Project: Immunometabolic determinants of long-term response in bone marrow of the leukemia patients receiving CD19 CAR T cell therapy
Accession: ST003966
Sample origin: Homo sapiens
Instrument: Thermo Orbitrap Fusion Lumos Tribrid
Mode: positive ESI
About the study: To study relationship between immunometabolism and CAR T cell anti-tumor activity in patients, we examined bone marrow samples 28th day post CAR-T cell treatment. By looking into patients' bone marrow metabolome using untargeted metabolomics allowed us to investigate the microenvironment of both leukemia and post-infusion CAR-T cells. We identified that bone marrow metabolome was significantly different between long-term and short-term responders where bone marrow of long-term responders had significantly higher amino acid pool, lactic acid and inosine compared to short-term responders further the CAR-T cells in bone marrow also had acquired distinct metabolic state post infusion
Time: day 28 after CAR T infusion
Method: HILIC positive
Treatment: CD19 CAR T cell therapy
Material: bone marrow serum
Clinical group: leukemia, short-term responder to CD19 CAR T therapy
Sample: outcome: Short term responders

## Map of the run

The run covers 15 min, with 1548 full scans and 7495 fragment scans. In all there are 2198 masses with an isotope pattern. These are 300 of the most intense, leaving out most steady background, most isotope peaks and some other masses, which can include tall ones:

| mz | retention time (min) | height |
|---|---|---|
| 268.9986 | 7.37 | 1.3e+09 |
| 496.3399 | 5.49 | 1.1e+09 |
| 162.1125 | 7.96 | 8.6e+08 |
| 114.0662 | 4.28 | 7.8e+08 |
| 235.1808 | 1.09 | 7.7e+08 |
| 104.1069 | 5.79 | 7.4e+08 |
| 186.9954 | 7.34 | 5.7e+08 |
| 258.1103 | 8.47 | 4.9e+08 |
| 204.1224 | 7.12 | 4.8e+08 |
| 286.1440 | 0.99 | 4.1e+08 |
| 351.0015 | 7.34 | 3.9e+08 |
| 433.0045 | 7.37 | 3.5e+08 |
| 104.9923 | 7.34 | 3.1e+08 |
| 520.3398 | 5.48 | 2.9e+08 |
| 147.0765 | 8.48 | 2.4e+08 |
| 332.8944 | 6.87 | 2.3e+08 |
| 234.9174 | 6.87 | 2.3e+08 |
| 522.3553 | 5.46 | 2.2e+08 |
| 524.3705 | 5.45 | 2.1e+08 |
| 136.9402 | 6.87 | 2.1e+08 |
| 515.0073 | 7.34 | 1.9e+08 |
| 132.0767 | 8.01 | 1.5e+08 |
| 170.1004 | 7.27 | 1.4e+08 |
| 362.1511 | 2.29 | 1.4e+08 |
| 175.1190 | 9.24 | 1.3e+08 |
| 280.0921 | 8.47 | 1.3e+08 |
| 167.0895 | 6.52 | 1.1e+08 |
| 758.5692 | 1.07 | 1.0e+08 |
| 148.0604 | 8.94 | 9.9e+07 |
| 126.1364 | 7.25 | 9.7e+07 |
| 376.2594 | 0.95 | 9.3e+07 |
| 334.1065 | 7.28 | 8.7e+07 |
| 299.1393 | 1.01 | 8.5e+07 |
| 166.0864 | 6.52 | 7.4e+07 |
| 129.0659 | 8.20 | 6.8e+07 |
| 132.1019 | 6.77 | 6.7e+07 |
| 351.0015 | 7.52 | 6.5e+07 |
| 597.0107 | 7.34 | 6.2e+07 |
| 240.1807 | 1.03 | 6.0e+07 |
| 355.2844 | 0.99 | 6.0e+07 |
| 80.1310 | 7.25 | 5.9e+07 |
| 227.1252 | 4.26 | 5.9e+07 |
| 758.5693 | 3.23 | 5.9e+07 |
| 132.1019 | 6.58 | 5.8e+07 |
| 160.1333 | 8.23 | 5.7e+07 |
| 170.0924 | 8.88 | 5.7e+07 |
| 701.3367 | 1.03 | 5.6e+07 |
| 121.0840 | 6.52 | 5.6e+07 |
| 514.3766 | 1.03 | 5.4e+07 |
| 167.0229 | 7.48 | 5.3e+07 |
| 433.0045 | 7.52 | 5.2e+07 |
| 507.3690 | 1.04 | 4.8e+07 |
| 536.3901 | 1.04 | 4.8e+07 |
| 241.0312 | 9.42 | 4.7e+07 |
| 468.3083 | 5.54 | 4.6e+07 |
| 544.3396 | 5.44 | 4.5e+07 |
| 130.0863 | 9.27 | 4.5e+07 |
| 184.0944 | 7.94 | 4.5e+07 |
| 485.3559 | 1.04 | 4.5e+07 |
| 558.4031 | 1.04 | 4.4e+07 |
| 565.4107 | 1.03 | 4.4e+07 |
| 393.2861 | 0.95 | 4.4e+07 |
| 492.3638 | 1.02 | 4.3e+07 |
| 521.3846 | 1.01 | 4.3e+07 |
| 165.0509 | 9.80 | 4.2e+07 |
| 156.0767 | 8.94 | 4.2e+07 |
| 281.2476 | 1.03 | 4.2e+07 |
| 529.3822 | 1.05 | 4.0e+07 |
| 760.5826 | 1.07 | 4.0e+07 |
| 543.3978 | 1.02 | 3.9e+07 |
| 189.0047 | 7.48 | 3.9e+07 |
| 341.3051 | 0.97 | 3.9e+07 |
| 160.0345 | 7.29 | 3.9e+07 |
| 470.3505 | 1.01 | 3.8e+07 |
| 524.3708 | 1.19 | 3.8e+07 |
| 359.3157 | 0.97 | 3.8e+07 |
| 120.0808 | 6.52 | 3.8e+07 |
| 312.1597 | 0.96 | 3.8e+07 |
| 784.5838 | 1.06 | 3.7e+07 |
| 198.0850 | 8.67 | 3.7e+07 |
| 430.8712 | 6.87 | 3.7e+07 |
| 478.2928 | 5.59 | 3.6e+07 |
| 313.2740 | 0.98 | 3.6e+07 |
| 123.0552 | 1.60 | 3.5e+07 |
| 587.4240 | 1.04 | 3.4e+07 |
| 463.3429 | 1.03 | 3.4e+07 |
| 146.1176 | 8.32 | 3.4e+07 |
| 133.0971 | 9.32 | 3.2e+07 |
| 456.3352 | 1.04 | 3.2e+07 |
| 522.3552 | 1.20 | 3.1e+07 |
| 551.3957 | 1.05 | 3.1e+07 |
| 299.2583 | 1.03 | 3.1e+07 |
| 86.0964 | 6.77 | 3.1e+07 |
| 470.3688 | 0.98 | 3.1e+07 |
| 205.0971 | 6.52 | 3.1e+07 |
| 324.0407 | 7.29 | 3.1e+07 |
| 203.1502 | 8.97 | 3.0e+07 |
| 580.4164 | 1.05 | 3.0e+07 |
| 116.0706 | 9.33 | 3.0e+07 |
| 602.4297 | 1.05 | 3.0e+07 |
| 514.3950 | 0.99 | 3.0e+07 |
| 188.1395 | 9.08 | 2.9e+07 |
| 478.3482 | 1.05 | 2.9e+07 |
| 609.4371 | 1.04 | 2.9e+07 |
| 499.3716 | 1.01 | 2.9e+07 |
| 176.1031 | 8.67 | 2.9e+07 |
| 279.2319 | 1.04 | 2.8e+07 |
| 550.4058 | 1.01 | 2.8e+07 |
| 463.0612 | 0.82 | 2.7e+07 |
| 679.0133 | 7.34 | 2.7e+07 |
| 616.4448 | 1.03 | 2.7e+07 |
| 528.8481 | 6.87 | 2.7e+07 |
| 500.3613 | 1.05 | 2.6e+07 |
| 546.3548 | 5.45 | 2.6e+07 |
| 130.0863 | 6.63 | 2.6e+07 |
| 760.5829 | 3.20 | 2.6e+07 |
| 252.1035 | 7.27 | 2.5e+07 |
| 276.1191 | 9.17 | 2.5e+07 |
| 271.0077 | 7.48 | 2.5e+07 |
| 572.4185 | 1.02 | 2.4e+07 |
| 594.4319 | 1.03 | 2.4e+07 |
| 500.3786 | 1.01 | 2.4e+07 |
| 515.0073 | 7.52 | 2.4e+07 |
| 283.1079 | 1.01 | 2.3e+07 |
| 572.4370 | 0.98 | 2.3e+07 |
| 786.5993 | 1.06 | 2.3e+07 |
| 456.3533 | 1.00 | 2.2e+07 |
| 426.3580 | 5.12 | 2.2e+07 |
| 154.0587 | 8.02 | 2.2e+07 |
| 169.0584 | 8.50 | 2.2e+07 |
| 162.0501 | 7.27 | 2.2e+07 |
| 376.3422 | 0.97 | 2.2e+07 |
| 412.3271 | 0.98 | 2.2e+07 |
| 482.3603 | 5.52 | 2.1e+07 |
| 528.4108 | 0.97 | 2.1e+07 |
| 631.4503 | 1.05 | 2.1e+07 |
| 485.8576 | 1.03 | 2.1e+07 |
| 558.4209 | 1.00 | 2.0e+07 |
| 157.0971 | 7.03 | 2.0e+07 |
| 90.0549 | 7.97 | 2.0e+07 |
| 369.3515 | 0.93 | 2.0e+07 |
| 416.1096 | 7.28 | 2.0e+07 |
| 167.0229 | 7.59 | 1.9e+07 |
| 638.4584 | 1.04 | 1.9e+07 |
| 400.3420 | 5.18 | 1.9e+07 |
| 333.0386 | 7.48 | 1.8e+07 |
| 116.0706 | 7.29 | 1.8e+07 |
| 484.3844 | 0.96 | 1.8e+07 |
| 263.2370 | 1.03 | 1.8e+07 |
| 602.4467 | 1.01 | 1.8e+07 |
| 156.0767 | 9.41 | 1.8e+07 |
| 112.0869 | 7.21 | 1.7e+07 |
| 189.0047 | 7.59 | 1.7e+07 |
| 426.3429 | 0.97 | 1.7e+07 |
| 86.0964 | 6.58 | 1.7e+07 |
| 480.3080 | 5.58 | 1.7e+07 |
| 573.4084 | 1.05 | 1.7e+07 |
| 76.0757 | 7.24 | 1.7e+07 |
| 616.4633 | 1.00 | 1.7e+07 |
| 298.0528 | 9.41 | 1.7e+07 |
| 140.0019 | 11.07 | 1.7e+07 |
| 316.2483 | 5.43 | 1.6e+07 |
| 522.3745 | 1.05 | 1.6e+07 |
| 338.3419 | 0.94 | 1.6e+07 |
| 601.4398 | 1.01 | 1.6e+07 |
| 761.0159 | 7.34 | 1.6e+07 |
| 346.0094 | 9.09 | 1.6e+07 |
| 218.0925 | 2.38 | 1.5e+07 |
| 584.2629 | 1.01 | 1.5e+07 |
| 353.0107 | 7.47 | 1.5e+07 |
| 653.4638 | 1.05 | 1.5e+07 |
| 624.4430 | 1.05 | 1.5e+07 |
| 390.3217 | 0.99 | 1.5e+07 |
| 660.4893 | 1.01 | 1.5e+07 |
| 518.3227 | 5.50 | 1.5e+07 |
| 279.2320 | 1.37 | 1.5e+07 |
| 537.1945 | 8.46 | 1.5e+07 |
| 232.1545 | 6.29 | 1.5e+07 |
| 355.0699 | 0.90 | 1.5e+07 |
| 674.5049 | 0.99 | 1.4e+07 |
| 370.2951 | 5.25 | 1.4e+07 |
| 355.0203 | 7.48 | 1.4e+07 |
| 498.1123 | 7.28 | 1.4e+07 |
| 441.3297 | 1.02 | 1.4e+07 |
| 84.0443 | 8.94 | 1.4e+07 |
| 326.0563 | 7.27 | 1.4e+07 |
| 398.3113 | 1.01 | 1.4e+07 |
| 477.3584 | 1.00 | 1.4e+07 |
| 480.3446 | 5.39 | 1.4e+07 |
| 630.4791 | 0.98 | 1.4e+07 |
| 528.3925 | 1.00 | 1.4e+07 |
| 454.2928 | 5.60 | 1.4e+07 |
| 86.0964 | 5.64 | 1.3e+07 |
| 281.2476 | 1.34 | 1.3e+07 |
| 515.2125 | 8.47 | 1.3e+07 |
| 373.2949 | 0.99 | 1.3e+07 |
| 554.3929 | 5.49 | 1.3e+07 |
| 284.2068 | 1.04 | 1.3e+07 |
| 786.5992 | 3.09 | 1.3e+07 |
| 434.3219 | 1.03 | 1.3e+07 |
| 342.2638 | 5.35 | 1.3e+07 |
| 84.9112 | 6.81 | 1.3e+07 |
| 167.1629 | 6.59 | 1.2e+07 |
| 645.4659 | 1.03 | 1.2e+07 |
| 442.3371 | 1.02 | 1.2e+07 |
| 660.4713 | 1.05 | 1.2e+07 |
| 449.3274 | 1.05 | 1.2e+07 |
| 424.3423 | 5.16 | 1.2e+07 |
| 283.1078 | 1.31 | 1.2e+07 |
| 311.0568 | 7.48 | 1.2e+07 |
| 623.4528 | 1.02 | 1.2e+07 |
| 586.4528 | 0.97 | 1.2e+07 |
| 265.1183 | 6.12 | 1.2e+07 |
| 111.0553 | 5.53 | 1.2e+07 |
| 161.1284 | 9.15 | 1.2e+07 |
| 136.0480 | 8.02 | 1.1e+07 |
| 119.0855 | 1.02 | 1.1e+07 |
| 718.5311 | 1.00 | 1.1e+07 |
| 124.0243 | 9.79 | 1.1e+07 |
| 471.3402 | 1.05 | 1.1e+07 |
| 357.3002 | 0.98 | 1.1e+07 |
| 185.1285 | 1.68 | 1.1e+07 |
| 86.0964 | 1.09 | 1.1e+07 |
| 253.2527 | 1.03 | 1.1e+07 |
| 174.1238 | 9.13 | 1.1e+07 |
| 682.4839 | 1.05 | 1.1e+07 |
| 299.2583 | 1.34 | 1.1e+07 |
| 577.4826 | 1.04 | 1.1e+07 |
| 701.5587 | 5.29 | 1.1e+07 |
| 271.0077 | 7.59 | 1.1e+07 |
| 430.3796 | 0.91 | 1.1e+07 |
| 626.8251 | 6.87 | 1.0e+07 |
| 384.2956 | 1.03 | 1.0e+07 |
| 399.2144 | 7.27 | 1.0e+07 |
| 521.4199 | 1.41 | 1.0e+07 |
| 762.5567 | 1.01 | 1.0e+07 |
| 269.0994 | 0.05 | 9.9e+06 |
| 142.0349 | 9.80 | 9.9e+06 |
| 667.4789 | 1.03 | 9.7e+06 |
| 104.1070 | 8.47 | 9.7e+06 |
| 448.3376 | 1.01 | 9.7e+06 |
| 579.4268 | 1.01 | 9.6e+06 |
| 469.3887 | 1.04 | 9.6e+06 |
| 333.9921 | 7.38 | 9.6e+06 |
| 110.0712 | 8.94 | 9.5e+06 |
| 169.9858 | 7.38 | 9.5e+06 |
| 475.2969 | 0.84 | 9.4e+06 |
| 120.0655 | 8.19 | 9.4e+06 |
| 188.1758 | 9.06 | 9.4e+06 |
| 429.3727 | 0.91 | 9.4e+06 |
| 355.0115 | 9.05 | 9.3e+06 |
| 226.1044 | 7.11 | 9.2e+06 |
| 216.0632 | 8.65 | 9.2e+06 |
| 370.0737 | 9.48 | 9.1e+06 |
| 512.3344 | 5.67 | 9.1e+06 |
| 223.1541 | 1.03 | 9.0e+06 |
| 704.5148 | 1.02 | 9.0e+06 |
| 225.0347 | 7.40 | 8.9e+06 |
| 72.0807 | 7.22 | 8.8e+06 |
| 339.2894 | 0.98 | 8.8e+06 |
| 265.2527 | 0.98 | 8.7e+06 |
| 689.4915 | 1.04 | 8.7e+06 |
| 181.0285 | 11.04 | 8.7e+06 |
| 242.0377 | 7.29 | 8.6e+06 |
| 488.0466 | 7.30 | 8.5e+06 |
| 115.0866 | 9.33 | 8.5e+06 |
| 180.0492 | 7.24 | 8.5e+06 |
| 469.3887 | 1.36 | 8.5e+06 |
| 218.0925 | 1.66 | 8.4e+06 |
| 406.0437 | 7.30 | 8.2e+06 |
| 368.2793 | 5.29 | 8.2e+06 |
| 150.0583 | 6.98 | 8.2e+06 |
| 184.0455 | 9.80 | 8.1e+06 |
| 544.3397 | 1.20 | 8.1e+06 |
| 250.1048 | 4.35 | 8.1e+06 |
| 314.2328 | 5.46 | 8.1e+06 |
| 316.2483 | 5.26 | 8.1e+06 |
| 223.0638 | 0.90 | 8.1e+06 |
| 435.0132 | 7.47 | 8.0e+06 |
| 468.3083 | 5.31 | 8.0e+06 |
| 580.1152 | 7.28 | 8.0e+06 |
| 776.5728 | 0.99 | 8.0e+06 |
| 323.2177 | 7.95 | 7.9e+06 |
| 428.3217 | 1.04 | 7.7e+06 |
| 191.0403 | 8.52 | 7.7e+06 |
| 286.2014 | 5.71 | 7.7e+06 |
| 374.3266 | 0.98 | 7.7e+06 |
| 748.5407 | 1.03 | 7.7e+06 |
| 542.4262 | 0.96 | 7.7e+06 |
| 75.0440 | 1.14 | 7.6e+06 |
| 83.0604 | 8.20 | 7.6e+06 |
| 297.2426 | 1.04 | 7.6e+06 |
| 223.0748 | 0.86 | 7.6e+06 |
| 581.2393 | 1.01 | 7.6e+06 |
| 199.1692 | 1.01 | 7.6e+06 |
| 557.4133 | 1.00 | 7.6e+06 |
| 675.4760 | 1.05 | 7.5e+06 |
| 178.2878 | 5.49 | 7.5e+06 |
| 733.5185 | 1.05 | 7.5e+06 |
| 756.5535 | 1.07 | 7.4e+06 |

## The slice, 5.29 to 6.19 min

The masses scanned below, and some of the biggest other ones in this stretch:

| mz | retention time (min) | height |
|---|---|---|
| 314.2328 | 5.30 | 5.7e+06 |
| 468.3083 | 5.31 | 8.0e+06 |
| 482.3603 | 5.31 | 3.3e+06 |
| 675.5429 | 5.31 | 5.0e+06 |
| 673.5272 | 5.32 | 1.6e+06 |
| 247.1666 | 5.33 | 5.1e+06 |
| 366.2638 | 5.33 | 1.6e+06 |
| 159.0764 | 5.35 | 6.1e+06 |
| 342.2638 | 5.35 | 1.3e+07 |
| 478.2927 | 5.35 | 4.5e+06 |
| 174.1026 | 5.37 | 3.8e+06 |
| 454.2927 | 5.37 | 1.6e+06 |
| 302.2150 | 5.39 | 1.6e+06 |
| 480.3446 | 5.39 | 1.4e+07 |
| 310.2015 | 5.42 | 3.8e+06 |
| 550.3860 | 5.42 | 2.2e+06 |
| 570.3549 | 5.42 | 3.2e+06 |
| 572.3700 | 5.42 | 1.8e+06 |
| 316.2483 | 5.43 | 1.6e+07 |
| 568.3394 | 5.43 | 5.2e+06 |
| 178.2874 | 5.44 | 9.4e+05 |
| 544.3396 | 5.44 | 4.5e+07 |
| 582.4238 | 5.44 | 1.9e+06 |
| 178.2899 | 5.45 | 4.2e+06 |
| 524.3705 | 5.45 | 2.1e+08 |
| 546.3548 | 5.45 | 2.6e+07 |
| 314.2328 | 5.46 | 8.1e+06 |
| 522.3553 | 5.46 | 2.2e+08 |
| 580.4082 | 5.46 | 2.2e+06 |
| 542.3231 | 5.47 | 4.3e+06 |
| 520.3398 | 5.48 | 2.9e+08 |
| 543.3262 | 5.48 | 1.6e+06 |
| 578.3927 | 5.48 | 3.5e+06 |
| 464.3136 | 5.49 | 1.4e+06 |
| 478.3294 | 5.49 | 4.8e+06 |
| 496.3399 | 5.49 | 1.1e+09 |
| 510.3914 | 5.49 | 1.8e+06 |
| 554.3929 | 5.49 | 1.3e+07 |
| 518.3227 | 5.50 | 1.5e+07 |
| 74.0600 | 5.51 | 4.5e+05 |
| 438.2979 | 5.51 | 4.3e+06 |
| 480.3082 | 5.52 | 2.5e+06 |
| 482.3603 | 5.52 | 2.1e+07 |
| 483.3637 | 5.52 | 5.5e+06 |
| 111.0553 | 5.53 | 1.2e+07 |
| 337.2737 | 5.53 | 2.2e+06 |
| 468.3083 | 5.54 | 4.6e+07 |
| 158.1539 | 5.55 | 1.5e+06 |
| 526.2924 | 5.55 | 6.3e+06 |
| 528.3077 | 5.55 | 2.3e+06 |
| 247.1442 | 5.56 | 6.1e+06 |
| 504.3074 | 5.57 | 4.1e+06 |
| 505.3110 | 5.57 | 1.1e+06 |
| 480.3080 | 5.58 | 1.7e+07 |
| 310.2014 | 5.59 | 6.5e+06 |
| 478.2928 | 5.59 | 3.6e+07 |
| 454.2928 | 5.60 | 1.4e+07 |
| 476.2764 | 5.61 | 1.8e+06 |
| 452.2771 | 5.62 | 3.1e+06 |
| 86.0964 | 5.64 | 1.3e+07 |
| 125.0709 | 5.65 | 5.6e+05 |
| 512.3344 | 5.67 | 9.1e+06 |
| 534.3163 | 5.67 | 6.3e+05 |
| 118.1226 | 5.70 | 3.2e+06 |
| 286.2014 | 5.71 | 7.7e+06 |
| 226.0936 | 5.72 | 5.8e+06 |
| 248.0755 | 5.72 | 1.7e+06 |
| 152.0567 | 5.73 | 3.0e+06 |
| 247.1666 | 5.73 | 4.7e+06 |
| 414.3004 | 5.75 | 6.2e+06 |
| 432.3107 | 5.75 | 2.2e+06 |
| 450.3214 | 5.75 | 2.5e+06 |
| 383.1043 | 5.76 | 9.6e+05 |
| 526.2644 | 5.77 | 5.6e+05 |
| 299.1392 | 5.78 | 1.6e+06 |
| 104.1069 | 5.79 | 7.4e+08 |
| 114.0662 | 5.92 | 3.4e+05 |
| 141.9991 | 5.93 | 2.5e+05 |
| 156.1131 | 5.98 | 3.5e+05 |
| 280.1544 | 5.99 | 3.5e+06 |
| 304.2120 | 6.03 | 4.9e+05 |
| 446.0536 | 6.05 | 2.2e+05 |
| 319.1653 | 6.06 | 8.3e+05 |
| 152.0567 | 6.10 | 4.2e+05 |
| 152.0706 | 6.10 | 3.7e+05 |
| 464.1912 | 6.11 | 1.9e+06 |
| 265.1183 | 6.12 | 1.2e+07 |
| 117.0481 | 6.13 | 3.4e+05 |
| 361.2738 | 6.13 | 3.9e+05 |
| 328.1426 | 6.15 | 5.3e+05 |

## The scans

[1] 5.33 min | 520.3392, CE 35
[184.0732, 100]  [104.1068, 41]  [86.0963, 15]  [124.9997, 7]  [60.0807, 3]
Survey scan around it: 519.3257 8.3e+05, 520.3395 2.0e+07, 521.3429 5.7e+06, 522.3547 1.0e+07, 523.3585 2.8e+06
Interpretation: [M+H]+ of LPC 18:2, C26H50NO7P (rule-based lipid annotation). Double-bond position and branching are not determined.
Annotated peaks:
- 86.0963 C5H12N+
- 104.1068 C5H14NO+
- 124.9997 C2H6O4P+
- 184.0732 C5H15NO4P+

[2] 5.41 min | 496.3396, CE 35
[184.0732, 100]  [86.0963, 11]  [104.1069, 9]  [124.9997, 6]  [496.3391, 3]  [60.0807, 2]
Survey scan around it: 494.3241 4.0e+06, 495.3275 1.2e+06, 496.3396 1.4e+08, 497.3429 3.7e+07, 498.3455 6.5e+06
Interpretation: [M+H]+ of LPC 16:0, C24H50NO7P (rule-based lipid annotation).
Annotated peaks:
- 86.0963 C5H12N+
- 104.1069 C5H14NO+
- 124.9997 C2H6O4P+
- 184.0732 C5H15NO4P+
- 496.3391 C24H51NO7P+ (precursor)

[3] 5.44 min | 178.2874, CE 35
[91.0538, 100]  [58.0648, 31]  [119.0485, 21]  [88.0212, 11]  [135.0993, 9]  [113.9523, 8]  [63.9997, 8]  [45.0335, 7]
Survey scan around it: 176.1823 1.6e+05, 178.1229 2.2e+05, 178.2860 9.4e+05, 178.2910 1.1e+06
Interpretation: Unknown. The spectrum may be mixed.

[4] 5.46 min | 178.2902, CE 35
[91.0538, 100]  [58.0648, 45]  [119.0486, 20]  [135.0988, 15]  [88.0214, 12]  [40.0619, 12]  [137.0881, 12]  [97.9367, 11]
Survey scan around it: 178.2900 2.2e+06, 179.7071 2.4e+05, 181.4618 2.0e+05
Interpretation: No confident match or formula.

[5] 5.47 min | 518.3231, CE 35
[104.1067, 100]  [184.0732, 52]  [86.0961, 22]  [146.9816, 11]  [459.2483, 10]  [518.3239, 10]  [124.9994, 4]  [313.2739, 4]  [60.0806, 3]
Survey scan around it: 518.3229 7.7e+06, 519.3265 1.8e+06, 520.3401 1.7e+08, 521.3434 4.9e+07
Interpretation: Comes out with scan 2, and together they fit one molecule, C24H50NO7P, as [M+H]+ there and [M+Na]+ here. Probably LPC 16:0, C24H50NO7P, as [M+Na]+. This ion alone may not settle the call. (p = 0.84).
Annotated peaks:
- 86.0961 C5H12N+
- 104.1067 C5H14NO+
- 146.9816 C2H5NaO4P+
- 518.3239 C24H50NNaO7P+ (precursor)

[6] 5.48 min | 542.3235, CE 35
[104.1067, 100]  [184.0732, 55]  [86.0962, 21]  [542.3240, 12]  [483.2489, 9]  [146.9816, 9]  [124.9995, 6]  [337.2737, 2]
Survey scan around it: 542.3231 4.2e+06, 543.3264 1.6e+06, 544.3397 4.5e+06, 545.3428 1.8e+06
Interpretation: Elutes with scan 1, and the two masses fit one molecule, C26H50NO7P, as [M+H]+ there and [M+Na]+ here. Probably LPC 18:2, C26H50NO7P, as [M+Na]+. This ion alone may not settle the call. (p = 0.83).
Annotated peaks:
- 86.0962 C5H12N+
- 104.1067 C5H14NO+
- 146.9816 C2H5NaO4P+
- 542.3240 C26H50NNaO7P+ (precursor)

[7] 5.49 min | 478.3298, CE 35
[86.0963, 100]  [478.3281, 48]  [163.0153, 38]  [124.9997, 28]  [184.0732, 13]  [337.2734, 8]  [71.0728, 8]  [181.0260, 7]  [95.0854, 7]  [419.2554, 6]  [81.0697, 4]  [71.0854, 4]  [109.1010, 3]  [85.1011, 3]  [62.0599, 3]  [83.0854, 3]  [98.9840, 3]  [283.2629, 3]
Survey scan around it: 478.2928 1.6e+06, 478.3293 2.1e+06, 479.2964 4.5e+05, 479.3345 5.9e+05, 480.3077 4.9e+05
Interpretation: Probably LPC 16:0, C24H50NO7P, as [M+H-H2O]+. (p = 0.80).
Annotated peaks:
- 71.0854 C5H11+
- 81.0697 C6H9+
- 86.0963 C5H12N+
- 95.0854 C7H11+
- 124.9997 C2H6O4P+
- 163.0153 C5H8O4P+
- 181.0260 C5H10O5P+
- 184.0732 C5H15NO4P+
- 337.2734 C21H37O3+
- 419.2554 C21H40O6P+ (C3H9N lost)
- 478.3281 C24H49NO6P+ (precursor)

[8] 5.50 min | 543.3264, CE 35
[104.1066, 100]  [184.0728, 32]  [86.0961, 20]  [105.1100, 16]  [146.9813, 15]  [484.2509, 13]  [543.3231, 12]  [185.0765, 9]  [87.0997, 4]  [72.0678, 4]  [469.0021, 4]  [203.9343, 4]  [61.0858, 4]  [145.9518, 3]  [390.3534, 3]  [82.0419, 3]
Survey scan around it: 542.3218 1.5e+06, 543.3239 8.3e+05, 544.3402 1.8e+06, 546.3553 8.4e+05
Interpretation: Probably LPC 18:2, C26H50NO7P, as [M+Na]+. The selected precursor is its M+1 isotope peak. (p = 0.73)

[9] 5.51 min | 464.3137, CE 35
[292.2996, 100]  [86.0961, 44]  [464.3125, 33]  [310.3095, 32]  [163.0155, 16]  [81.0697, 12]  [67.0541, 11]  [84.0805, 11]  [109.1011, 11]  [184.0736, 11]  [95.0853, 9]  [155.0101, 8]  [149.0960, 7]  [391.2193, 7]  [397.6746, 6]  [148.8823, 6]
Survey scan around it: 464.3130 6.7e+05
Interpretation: A weak lead: LPE O-18:2, C23H46NO6P, [M+H]+. (p = 0.69).
Annotated peaks:
- 67.0541 C5H7+
- 81.0697 C6H9+
- 84.0805 C5H10N+
- 86.0961 C5H12N+
- 95.0853 C7H11+
- 109.1011 C8H13+
- 149.0960 C10H13O+
- 155.0101 C3H8O5P+
- 163.0155 C5H8O4P+
- 184.0736 C5H15NO4P+
- 292.2996 C20H38N+
- 310.3095 C20H40NO+
- 464.3125 C23H47NO6P+ (precursor)

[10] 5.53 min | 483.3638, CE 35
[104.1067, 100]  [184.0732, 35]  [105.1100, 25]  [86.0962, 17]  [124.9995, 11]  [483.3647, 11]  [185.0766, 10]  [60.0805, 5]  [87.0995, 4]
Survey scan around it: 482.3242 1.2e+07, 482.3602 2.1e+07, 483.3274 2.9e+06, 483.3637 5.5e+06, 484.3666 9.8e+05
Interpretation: Probably LPC O-16:0, C24H52NO6P, as [M+H]+. The selected precursor is its M+1 isotope peak. (p = 0.85)

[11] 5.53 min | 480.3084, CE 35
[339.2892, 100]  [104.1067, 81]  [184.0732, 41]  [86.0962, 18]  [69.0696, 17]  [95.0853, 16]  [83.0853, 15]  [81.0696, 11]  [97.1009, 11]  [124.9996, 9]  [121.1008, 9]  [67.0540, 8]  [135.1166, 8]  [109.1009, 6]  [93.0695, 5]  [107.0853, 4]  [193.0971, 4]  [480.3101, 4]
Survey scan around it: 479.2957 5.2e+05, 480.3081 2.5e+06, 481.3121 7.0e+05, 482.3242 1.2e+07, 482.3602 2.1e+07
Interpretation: Ion formula C23H47NO7P+; adduct and structure open. (p = 1.00). Likely class: Glycerophospholipids.
Annotated peaks:
- 67.0540 C5H7+
- 69.0696 C5H9+
- 81.0696 C6H9+
- 83.0853 C6H11+
- 86.0962 C5H12N+
- 93.0695 C7H9+
- 95.0853 C7H11+
- 97.1009 C7H13+
- 104.1067 C5H14NO+
- 107.0853 C8H11+
- 109.1009 C8H13+
- 121.1008 C9H13+
- 124.9996 C2H6O4P+
- 135.1166 C10H15+
- 184.0732 C5H15NO4P+
- 339.2892 C21H39O3+
- 480.3101 C23H47NO7P+ (precursor)

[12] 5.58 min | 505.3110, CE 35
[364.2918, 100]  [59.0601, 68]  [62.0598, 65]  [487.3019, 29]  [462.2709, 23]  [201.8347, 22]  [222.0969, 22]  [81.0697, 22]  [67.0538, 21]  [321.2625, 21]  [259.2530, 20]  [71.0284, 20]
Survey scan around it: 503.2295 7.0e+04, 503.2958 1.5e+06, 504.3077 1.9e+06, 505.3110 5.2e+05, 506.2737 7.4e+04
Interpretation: Losses from the precursor: C2H8NO4P to 364.2918. By mass alone: 81.0697 C6H9+, 67.0538 C5H7+, 62.0598 C2H8NO+, 59.0601 C2H7N2+.

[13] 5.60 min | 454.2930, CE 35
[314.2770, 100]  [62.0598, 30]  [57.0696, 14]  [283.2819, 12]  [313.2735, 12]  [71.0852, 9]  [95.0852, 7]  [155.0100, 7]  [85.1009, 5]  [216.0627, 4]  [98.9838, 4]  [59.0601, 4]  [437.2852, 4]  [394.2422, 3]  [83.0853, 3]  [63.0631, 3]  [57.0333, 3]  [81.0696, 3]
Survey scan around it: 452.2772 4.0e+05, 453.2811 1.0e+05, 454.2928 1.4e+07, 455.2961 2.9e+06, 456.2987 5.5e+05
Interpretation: Ion formula C21H45NO7P+; adduct and structure open.

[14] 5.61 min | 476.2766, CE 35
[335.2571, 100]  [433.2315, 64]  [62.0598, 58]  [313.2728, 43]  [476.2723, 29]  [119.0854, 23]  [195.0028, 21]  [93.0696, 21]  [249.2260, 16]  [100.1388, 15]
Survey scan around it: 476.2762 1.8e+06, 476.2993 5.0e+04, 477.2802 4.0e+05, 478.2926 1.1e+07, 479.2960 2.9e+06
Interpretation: A weak lead: LPE 16:0, C21H44NO7P, [M+Na]+. This ion alone may not settle the call. (p = 0.65).
Annotated peaks:
- 62.0598 C2H8NO+
- 93.0696 C7H9+
- 119.0854 C9H11+
- 195.0028 C3H9NaO6P+
- 313.2728 C19H37O3+
- 433.2315 C19H39NaO7P+ (C2H5N lost)
- 476.2723 C21H44NNaO7P+ (precursor)

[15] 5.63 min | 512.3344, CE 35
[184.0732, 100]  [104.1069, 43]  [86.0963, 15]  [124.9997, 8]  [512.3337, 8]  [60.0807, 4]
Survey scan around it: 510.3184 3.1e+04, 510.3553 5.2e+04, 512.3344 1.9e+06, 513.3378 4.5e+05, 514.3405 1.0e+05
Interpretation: A weak lead: LPC 16:0;O, C24H50NO8P, [M+H]+. (p = 0.99).
Annotated peaks:
- 86.0963 C5H12N+
- 104.1069 C5H14NO+
- 124.9997 C2H6O4P+
- 184.0732 C5H15NO4P+
- 512.3337 C24H51NO8P+ (precursor)

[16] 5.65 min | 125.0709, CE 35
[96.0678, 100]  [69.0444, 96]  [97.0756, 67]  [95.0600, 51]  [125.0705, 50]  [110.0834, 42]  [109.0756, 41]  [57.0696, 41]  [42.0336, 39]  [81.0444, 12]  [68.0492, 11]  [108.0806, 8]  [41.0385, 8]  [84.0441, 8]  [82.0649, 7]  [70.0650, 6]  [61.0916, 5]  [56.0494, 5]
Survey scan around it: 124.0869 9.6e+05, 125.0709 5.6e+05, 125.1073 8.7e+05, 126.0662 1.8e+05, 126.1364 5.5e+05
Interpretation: Best ion formula, uncertain: C6H9N2O+. The call may need more than this one scan. (p = 0.82) The spectrum may be mixed.
Possible structures (probability):
- Cn1cnc(CC=O)c1 as [M+H]+ 0.07
- 1-(1H-imidazol-3-ium-3-yl)propan-2-one, CC(=O)C[n+]1cc[nH]c1 as [M+H]+ 0.05
- something else 0.88
Annotated peaks:
- 41.0385 C3H5+ (C3H4N2O lost)
- 42.0336 C2H4N+ (C4H5NO lost)
- 56.0494 C3H6N+ (C3H3NO lost)
- 57.0696 C4H9+ (C2N2O lost)
- 68.0492 C4H6N+ (C2H3NO lost)
- 69.0444 C3H5N2+ (C3H4O lost)
- 70.0650 C4H8N+ (C2HNO lost)
- 81.0444 C4H5N2+ (C2H4O lost)
- 82.0649 C5H8N+ (HNCO lost)
- 84.0441 C4H6NO+ (C2H3N lost)
- 95.0600 C5H7N2+ (CH2O lost)
- 97.0756 C5H9N2+ (CO lost)
- 125.0705 C6H9N2O+ (precursor)

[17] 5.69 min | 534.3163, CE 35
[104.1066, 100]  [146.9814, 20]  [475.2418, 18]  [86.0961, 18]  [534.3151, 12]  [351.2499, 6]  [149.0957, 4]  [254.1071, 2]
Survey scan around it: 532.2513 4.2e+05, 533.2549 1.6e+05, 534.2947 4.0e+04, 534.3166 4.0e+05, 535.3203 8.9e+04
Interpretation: Elutes with scan 15, and together they fit one molecule, C24H50NO8P, as [M+H]+ there and [M+Na]+ here. A weak lead: LPC 16:0;O, C24H50NO8P, [M+Na]+. (p = 0.95).
Annotated peaks:
- 86.0961 C5H12N+
- 104.1066 C5H14NO+
- 146.9814 C2H5NaO4P+
- 149.0957 C10H13O+
- 351.2499 C19H36NaO4+
- 475.2418 C21H41NaO8P+ (C3H9N lost)
- 534.3151 C24H50NNaO8P+ (precursor)

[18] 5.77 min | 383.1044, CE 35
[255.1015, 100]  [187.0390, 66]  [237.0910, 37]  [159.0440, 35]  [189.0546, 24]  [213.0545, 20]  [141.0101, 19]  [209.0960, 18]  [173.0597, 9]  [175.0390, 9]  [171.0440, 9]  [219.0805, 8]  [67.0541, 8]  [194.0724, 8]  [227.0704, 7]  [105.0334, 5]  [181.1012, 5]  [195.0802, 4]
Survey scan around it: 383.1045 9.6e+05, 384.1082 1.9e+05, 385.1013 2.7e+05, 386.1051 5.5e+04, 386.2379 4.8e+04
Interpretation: Likely formula C22H19ClO4 ([M+H]+, ion C22H20ClO4+). (p = 0.89).
Possible structures for C22H19ClO4 [M+H]+ (probability):
- O=C1C(=O)c2ccccc2C(O)=C1C1CCC(Oc2ccc(Cl)cc2)CC1 (in silico) 0.13
- something else 0.87
Annotated peaks:
- 67.0541 C5H7+
- 105.0334 C7H5O+
- 141.0101 C7H6ClO+
- 159.0440 C10H7O2+
- 171.0440 C11H7O2+
- 173.0597 C11H9O2+
- 175.0390 C10H7O3+
- 181.1012 C14H13+
- 187.0390 C11H7O3+
- 189.0546 C11H9O3+
- 195.0802 C14H11O+
- 209.0960 C15H13O+
- 213.0545 C13H9O3+
- 219.0805 C16H11O+
- 227.0704 C14H11O3+
- 237.0910 C16H13O2+
- 255.1015 C16H15O3+

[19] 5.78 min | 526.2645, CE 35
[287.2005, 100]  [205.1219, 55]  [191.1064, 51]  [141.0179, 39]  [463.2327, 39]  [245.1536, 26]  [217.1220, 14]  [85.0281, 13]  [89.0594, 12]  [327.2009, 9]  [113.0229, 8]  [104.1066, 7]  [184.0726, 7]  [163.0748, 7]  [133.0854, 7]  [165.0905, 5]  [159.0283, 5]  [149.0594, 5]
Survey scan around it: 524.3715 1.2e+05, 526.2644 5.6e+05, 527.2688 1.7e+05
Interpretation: Likely formula C26H36O10 ([M+NH4]+, ion C26H40NO10+). (p = 0.85). Likely class: Prenol lipids.
Annotated peaks:
- 85.0281 C4H5O2+
- 89.0594 C4H9O2+
- 113.0229 C5H5O3+
- 133.0854 C6H13O3+
- 141.0179 C6H5O4+
- 149.0594 C9H9O2+
- 159.0283 C6H7O5+
- 163.0748 C10H11O2+
- 165.0905 C10H13O2+
- 191.1064 C12H15O2+
- 205.1219 C13H17O2+
- 217.1220 C14H17O2+
- 245.1536 C16H21O2+
- 287.2005 C19H27O2+
- 327.2009 C14H31O8+

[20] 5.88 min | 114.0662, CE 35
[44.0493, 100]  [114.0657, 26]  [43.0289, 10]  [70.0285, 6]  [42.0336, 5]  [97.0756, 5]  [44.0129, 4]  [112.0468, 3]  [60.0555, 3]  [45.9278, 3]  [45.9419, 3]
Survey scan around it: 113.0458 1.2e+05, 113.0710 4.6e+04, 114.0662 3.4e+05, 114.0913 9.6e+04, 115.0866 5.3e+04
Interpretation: [M+H]+ of C4H7N3O; a weak lead is Creatinine, CN1CC(=O)NC1=N or something close to it. (p = 0.70).
Possible structures for C4H7N3O [M+H]+ (probability):
- Creatinine, CN1CC(=O)NC1=N 0.50
- something else 0.50
Annotated peaks:
- 42.0336 C2H4N+ (C2H4N2O lost)
- 44.0129 CH2NO+ (C3H6N2 lost)
- 44.0493 C2H6N+ (C2H2N2O lost)
- 70.0285 C3H4NO+ (CH4N2 lost)
- 114.0657 C4H8N3O+ (precursor)

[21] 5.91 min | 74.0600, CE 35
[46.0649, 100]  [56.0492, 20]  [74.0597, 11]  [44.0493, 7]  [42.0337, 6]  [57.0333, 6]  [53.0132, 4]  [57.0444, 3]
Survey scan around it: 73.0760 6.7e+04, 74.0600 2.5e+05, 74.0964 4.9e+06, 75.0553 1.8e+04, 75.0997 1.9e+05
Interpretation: Likely formula C3H7NO ([M+H]+, ion C3H8NO+). (p = 0.97) Likely class: Carboxylic acids and derivatives. The spectrum may be mixed.
Possible structures for C3H7NO [M+H]+ (probability):
- Dimethylformamide, CN(C)C=O 0.59
- N-Methylacetamide, CNC(C)=O 0.03
- something else 0.38
Annotated peaks:
- 42.0337 C2H4N+ (CH4O lost)
- 44.0493 C2H6N+ (CH2O lost)
- 46.0649 C2H8N+ (CO lost)
- 56.0492 C3H6N+ (H2O lost)
- 57.0333 C3H5O+ (NH3 lost)
- 74.0597 C3H8NO+ (precursor)

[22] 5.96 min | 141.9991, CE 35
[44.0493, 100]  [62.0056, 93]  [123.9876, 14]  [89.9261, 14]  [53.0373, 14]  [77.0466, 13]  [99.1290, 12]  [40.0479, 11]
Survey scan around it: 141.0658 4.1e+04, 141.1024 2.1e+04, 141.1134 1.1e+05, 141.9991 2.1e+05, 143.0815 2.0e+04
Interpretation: Best ion formula, uncertain: C2H8NO2S2+. (p = 0.59).
Possible structures for C2H7NO2S2 [M+H]+ (probability):
- [hydroxysulfonothioyl(methyl)amino]methane, CN(C)S(=O)(O)=S 0.10
- Thiotaurine, NCCS(=O)(O)=S 0.07
- something else 0.83
Annotated peaks:
- 44.0493 C2H6N+ (H2O2S2 lost)
- 62.0056 CH4NS+ (CH4O2S lost)
- 123.9876 C2H6NOS2+ (H2O lost)

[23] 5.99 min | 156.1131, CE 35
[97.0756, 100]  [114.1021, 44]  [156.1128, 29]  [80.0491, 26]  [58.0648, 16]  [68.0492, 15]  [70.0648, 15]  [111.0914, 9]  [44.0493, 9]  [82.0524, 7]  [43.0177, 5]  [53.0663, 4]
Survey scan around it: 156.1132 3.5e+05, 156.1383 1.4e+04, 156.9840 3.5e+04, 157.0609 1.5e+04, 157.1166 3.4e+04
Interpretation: Ion formula C7H14N3O+; adduct and structure open. (p = 0.98).
Annotated peaks:
- 43.0177 C2H3O+
- 44.0493 C2H6N+
- 58.0648 C3H8N+ (C4H6N2O lost)
- 68.0492 C4H6N+ (C3H8N2O lost)
- 70.0648 C4H8N+ (C3H6N2O lost)
- 80.0491 C5H6N+ (C2H8N2O lost)
- 97.0756 C5H9N2+ (C2H5NO lost)
- 111.0914 C6H11N2+ (CH3NO lost)
- 114.1021 C5H12N3+ (C2H2O lost)
- 156.1128 C7H14N3O+ (precursor)

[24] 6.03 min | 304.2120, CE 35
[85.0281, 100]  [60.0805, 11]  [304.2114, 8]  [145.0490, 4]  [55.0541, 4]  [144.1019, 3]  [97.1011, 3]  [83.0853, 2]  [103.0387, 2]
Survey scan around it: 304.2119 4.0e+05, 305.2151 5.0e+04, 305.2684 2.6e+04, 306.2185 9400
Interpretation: acylcarnitine; CAR 8:0;O; C15H29NO5; [M+H]+.
Annotated peaks:
- 60.0805 C3H10N+
- 85.0281 C4H5O2+
- 145.0490 C6H9O4+
- 304.2114 C15H30NO5+ (precursor)

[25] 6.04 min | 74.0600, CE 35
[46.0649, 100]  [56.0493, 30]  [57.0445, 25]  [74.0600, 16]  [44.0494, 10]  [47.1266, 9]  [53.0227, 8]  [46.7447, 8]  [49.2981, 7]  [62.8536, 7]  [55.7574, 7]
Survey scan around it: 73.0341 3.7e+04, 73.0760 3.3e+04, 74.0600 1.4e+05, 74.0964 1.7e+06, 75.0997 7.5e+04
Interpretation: Likely formula C3H7NO ([M+H]+, ion C3H8NO+). (p = 0.95) Likely class: Carboxylic acids and derivatives. The spectrum may be mixed.
Possible structures for C3H7NO [M+H]+ (probability):
- Dimethylformamide, CN(C)C=O 0.58
- N-Methylacetamide, CNC(C)=O 0.03
- something else 0.39
Annotated peaks:
- 44.0494 C2H6N+ (CH2O lost)
- 46.0649 C2H8N+ (CO lost)
- 56.0493 C3H6N+ (H2O lost)
- 74.0600 C3H8NO+ (precursor)

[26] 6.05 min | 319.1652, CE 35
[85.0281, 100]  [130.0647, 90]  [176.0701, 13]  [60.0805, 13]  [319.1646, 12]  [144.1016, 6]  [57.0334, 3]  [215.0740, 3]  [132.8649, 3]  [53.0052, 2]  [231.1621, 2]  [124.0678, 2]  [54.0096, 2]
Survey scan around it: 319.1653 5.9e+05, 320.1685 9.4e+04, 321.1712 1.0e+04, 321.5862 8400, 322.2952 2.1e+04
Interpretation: Ion formula C17H23N2O4+; adduct and structure open. (p = 0.92). Likely class: Indoles and derivatives.
Annotated peaks:
- 60.0805 C3H10N+
- 85.0281 C4H5O2+
- 130.0647 C9H8N+
- 144.1016 C7H14NO2+
- 176.0701 C10H10NO2+
- 319.1646 C17H23N2O4+ (precursor)

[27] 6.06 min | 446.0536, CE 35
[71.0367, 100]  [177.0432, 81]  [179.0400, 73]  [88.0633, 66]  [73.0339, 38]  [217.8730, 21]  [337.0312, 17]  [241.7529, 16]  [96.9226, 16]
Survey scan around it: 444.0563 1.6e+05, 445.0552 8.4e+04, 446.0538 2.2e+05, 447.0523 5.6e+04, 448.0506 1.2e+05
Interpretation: Not annotated.

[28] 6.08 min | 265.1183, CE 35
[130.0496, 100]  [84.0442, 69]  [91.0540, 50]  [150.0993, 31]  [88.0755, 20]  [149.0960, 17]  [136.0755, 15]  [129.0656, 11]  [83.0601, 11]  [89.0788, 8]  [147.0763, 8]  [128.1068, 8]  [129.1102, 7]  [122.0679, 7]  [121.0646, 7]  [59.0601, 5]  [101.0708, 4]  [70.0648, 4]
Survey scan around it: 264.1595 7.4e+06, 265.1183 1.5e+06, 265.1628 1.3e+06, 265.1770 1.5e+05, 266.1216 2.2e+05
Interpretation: Tentative: Phenylacetylglutamine (C13H16N2O4, [M+H]+), N=C(O)CCC(N=C(O)Cc1ccccc1)C(=O)O, or a close isomer. Class: Carboxylic acids and derivatives.
Annotated peaks:
- 83.0601 C4H7N2+
- 84.0442 C4H6NO+
- 91.0540 C7H7+
- 101.0708 C4H9N2O+
- 129.0656 C5H9N2O2+
- 130.0496 C5H8NO3+
- 136.0755 C8H10NO+
- 147.0763 C5H11N2O3+

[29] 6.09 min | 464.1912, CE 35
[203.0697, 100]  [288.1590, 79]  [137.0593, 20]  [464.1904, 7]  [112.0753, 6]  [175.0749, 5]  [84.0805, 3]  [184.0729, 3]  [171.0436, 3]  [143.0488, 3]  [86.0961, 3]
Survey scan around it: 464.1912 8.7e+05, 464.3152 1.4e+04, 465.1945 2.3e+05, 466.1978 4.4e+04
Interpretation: Ion formula C23H30NO9+; adduct and structure open. (p = 1.00). Likely class: Organooxygen compounds.
Annotated peaks:
- 112.0753 C6H10NO+
- 137.0593 C8H9O2+
- 175.0749 C11H11O2+
- 203.0697 C12H11O3+
- 288.1590 C17H22NO3+
- 464.1904 C23H30NO9+ (precursor)

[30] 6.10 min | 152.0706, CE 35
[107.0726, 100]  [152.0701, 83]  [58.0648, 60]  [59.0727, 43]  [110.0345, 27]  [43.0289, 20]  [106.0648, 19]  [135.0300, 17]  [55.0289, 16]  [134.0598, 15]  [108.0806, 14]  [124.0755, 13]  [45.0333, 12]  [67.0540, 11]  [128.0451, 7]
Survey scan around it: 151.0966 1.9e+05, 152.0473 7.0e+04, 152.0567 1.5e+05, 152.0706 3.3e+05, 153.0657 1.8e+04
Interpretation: Ion formula C8H10NO2+; adduct and structure open. (p = 1.00). Likely class: Pyridines and derivatives.
Annotated peaks:
- 45.0333 C2H5O+
- 67.0540 C5H7+ (C3H3NO2 lost)
- 106.0648 C7H8N+ (CH2O2 lost)
- 107.0726 C7H9N+•
- 108.0806 C7H10N+ (CO2 lost)
- 124.0755 C7H10NO+ (CO lost)
- 134.0598 C8H8NO+ (H2O lost)
- 152.0701 C8H10NO2+ (precursor)

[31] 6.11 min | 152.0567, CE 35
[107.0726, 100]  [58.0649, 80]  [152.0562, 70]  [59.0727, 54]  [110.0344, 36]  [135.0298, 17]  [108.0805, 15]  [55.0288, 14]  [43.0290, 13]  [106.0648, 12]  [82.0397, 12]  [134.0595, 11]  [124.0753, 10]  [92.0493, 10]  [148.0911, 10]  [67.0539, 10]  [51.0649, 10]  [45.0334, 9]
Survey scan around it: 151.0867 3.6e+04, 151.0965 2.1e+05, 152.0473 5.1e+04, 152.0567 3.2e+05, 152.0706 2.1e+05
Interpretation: Losses from the precursor: NH3 to 135.0298. By mass alone: 135.0298 C5H3N4O+, 110.0344 C4H4N3O+, 106.0648 C7H8N+, 92.0493 C6H6N+, 82.0397 C3H4N3+, 58.0649 C3H8N+, 55.0288 C2H3N2+, 45.0334 C2H5O+.

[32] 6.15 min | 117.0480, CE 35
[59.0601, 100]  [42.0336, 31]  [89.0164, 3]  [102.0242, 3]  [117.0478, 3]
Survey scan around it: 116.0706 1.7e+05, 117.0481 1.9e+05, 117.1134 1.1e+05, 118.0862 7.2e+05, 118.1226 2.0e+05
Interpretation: Ion formula C4H9N2S+; adduct and structure open. (p = 0.95).
Annotated peaks:
- 42.0336 C2H4N+ (C2H5NS lost)
- 59.0601 C2H7N2+ (C2H2S lost)
- 117.0478 C4H9N2S+ (precursor)

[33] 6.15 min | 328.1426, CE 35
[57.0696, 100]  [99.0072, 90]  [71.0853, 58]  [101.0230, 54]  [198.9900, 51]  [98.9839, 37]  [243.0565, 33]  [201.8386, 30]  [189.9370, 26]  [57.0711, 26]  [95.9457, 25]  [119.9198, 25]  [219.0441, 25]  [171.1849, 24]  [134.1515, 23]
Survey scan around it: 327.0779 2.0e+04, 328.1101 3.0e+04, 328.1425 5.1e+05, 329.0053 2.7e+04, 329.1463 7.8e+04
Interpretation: Likely formula C12H22O7S ([M+NH4]+, ion C12H26NO7S+). (p = 0.92). Likely class: Fatty Acyls. A better scan would help confirm this.
Possible structures for C12H22O7S [M+NH4]+ (probability):
- 4-(2-ethylhexoxy)-4-oxo-2-sulfobutanoic acid, CCCCC(CC)COC(=O)CC(C(=O)O)S(=O)(=O)O 0.24
- 4-(2-ethylhexoxy)-4-oxo-3-sulfobutanoic acid, CCCCC(CC)COC(=O)C(CC(=O)O)S(=O)(=O)O 0.13
- 4-octoxy-4-oxo-3-sulfobutanoic acid, CCCCCCCCOC(=O)C(CC(=O)O)S(=O)(=O)O 0.05
- 4-octoxy-4-oxo-2-sulfobutanoic acid, CCCCCCCCOC(=O)CC(C(=O)O)S(=O)(=O)O 0.04
- something else 0.54
Annotated peaks:
- 57.0696 C4H9+
- 71.0853 C5H11+
- 99.0072 C4H3O3+
- 101.0230 C4H5O3+
- 198.9900 C4H7O7S+

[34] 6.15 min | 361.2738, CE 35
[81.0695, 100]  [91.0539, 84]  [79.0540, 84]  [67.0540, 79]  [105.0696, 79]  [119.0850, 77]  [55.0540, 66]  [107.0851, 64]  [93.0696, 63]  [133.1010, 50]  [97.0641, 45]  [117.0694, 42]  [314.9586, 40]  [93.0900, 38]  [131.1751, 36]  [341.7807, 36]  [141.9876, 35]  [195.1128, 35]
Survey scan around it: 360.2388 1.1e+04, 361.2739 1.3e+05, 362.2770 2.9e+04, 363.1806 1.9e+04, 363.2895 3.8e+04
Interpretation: Ion formula C23H37O3+; adduct and structure open. (p = 1.00).
Possible structures for C23H36O3 [M+H]+ (probability):
- Drostanolone propionate, CCC(=O)OC1CCC2C3CCC4CC(=O)C(C)CC4(C)C3CCC12C 0.17
- something else 0.83
Annotated peaks:
- 55.0540 C4H7+
- 67.0540 C5H7+
- 79.0540 C6H7+
- 81.0695 C6H9+
- 91.0539 C7H7+
- 93.0696 C7H9+
- 97.0641 C6H9O+
- 105.0696 C8H9+
- 107.0851 C8H11+
- 117.0694 C9H9+
- 119.0850 C9H11+
- 133.1010 C10H13+

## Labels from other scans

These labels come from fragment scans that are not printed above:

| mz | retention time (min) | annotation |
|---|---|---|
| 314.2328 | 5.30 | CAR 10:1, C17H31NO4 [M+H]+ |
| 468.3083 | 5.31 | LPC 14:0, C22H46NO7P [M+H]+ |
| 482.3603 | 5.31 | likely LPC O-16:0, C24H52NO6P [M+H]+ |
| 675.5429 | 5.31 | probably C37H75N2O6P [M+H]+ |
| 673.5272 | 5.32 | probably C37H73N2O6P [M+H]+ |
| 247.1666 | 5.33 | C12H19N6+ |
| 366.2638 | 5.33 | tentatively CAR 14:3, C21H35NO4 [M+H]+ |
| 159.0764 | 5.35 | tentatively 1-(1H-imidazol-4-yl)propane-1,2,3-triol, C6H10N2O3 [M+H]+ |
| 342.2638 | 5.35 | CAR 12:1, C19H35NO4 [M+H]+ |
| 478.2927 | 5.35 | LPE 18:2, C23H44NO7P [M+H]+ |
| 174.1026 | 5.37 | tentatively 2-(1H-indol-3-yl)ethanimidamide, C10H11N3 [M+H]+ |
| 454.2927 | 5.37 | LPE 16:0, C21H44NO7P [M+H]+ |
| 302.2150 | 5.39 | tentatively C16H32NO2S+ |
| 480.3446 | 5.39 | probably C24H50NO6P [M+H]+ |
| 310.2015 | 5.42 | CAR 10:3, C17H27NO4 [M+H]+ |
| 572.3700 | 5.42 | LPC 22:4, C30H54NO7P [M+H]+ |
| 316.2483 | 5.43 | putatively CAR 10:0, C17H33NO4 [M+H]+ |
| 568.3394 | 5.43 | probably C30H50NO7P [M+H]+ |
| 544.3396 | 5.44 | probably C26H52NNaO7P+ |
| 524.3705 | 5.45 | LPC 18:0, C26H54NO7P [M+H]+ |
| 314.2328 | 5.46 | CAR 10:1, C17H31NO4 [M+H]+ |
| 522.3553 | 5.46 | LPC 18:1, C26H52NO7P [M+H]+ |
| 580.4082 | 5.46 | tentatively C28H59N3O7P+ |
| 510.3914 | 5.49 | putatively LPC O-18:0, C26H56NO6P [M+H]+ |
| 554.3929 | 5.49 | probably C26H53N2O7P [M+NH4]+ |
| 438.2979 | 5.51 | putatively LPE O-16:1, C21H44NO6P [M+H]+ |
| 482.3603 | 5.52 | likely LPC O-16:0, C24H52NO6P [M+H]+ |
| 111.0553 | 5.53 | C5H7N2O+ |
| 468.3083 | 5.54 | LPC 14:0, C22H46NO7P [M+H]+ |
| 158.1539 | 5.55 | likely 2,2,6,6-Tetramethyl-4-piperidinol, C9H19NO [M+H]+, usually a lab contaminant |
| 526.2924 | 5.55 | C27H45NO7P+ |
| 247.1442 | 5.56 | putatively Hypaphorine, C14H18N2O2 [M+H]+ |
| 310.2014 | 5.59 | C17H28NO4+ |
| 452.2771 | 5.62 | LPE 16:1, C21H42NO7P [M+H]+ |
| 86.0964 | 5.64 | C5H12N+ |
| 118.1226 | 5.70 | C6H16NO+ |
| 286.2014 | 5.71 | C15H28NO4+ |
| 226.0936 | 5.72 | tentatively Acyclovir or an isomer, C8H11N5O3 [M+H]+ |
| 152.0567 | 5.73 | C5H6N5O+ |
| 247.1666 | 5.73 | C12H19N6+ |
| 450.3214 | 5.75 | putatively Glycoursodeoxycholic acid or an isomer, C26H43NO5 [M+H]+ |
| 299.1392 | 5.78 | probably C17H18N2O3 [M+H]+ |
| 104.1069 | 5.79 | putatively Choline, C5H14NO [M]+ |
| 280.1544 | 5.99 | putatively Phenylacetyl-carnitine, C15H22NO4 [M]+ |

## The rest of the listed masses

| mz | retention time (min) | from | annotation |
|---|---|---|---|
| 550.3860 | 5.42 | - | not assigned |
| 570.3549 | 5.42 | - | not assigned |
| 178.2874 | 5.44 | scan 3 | not assigned |
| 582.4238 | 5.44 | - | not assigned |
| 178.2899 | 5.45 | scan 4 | not assigned |
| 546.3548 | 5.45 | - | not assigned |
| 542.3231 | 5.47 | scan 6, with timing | probably [M+Na]+ of the molecule that gives 520.3398 (LPC 18:2) |
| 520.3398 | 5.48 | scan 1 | LPC 18:2, C26H50NO7P [M+H]+ |
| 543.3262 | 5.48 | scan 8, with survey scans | probably an isotope peak of 542.3231 |
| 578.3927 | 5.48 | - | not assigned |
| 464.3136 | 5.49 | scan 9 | tentatively LPE O-18:2, C23H46NO6P [M+H]+ |
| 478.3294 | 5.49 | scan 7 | likely LPC 16:0, C24H50NO7P [M+H-H2O]+ |
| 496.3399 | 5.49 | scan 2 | LPC 16:0, C24H50NO7P [M+H]+ |
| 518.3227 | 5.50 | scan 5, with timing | probably [M+Na]+ of the molecule that gives 496.3399 (LPC 16:0) |
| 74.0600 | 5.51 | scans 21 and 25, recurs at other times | probably C3H7NO [M+H]+ (the spectrum may be mixed) (perhaps background, or a peak's tail) |
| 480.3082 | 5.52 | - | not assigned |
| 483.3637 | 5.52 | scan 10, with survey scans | probably an isotope peak of 482.3603 |
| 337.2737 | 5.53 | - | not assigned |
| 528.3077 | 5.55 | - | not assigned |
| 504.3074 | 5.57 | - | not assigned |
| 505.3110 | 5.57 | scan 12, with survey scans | probably an isotope peak of 504.3074 |
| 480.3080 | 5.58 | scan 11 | C23H47NO7P+ |
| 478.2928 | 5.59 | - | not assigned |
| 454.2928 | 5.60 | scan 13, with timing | probably [M+H]+ of the molecule that gives 476.2764 (tentatively LPE 16:0) |
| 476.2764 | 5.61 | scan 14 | tentatively LPE 16:0, C21H44NO7P [M+Na]+ |
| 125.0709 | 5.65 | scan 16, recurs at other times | tentatively C6H9N2O+ (the spectrum may be mixed) (perhaps background, or a peak's tail) |
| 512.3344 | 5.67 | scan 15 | tentatively LPC 16:0;O, C24H50NO8P [M+H]+ |
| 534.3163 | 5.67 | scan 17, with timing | probably [M+Na]+ of the molecule that gives 512.3344 (tentatively LPC 16:0;O) |
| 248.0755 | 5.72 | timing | probably [M+Na]+ of the molecule that gives 226.0936 (tentatively Acyclovir or an isomer) |
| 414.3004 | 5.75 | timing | probably [M+H-2H2O]+ of the molecule that gives 450.3214 (putatively Glycoursodeoxycholic acid or an isomer) |
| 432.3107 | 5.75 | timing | probably [M+H-H2O]+ of the molecule that gives 450.3214 (putatively Glycoursodeoxycholic acid or an isomer) |
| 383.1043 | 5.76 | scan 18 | probably C22H19ClO4 [M+H]+ |
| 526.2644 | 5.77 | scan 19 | probably C26H36O10 [M+NH4]+ |
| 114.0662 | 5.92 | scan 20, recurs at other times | tentatively Creatinine or an isomer, C4H7N3O [M+H]+ (perhaps background, or a peak's tail) |
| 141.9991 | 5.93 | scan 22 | tentatively C2H8NO2S2+ |
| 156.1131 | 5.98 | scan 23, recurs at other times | C7H14N3O+ (perhaps background, or a peak's tail) |
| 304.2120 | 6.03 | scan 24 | CAR 8:0;O, C15H29NO5 [M+H]+ |
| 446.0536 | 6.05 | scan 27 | not assigned |
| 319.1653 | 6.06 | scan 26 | C17H23N2O4+ |
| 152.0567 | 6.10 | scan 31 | not assigned |
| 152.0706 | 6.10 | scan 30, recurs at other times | C8H10NO2+ (perhaps background, or a peak's tail) |
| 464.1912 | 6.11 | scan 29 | C23H30NO9+ |
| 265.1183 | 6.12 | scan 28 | tentatively Phenylacetylglutamine or an isomer, C13H16N2O4 [M+H]+ |
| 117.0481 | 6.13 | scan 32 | C4H9N2S+ |
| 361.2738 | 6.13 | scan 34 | C23H37O3+ |
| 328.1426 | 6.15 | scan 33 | probably C12H22O7S [M+NH4]+ |

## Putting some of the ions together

- At 5.48 min, 2 masses probably come from one molecule, LPC 18:2 (C26H50NO7P): 520.3398 [M+H]+ and 542.3231 [M+Na]+.
- At 5.49 min, 2 masses probably come from one molecule, LPC 16:0 (C24H50NO7P): 496.3399 [M+H]+ and 518.3227 [M+Na]+.
- At 5.61 min, 2 masses probably come from one molecule, tentatively LPE 16:0 (C21H44NO7P): 476.2764 [M+Na]+ and 454.2928 [M+H]+.
- At 5.67 min, 2 masses probably come from one molecule, tentatively LPC 16:0;O (C24H50NO8P): 512.3344 [M+H]+ and 534.3163 [M+Na]+.
- At 5.72 min, 2 masses probably come from one molecule, tentatively Acyclovir or an isomer (C8H11N5O3): 226.0936 [M+H]+ and 248.0755 [M+Na]+.
- At 5.75 min, 3 masses probably come from one molecule, putatively Glycoursodeoxycholic acid or an isomer (C26H43NO5): 450.3214 [M+H]+, 432.3107 [M+H-H2O]+ and 414.3004 [M+H-2H2O]+.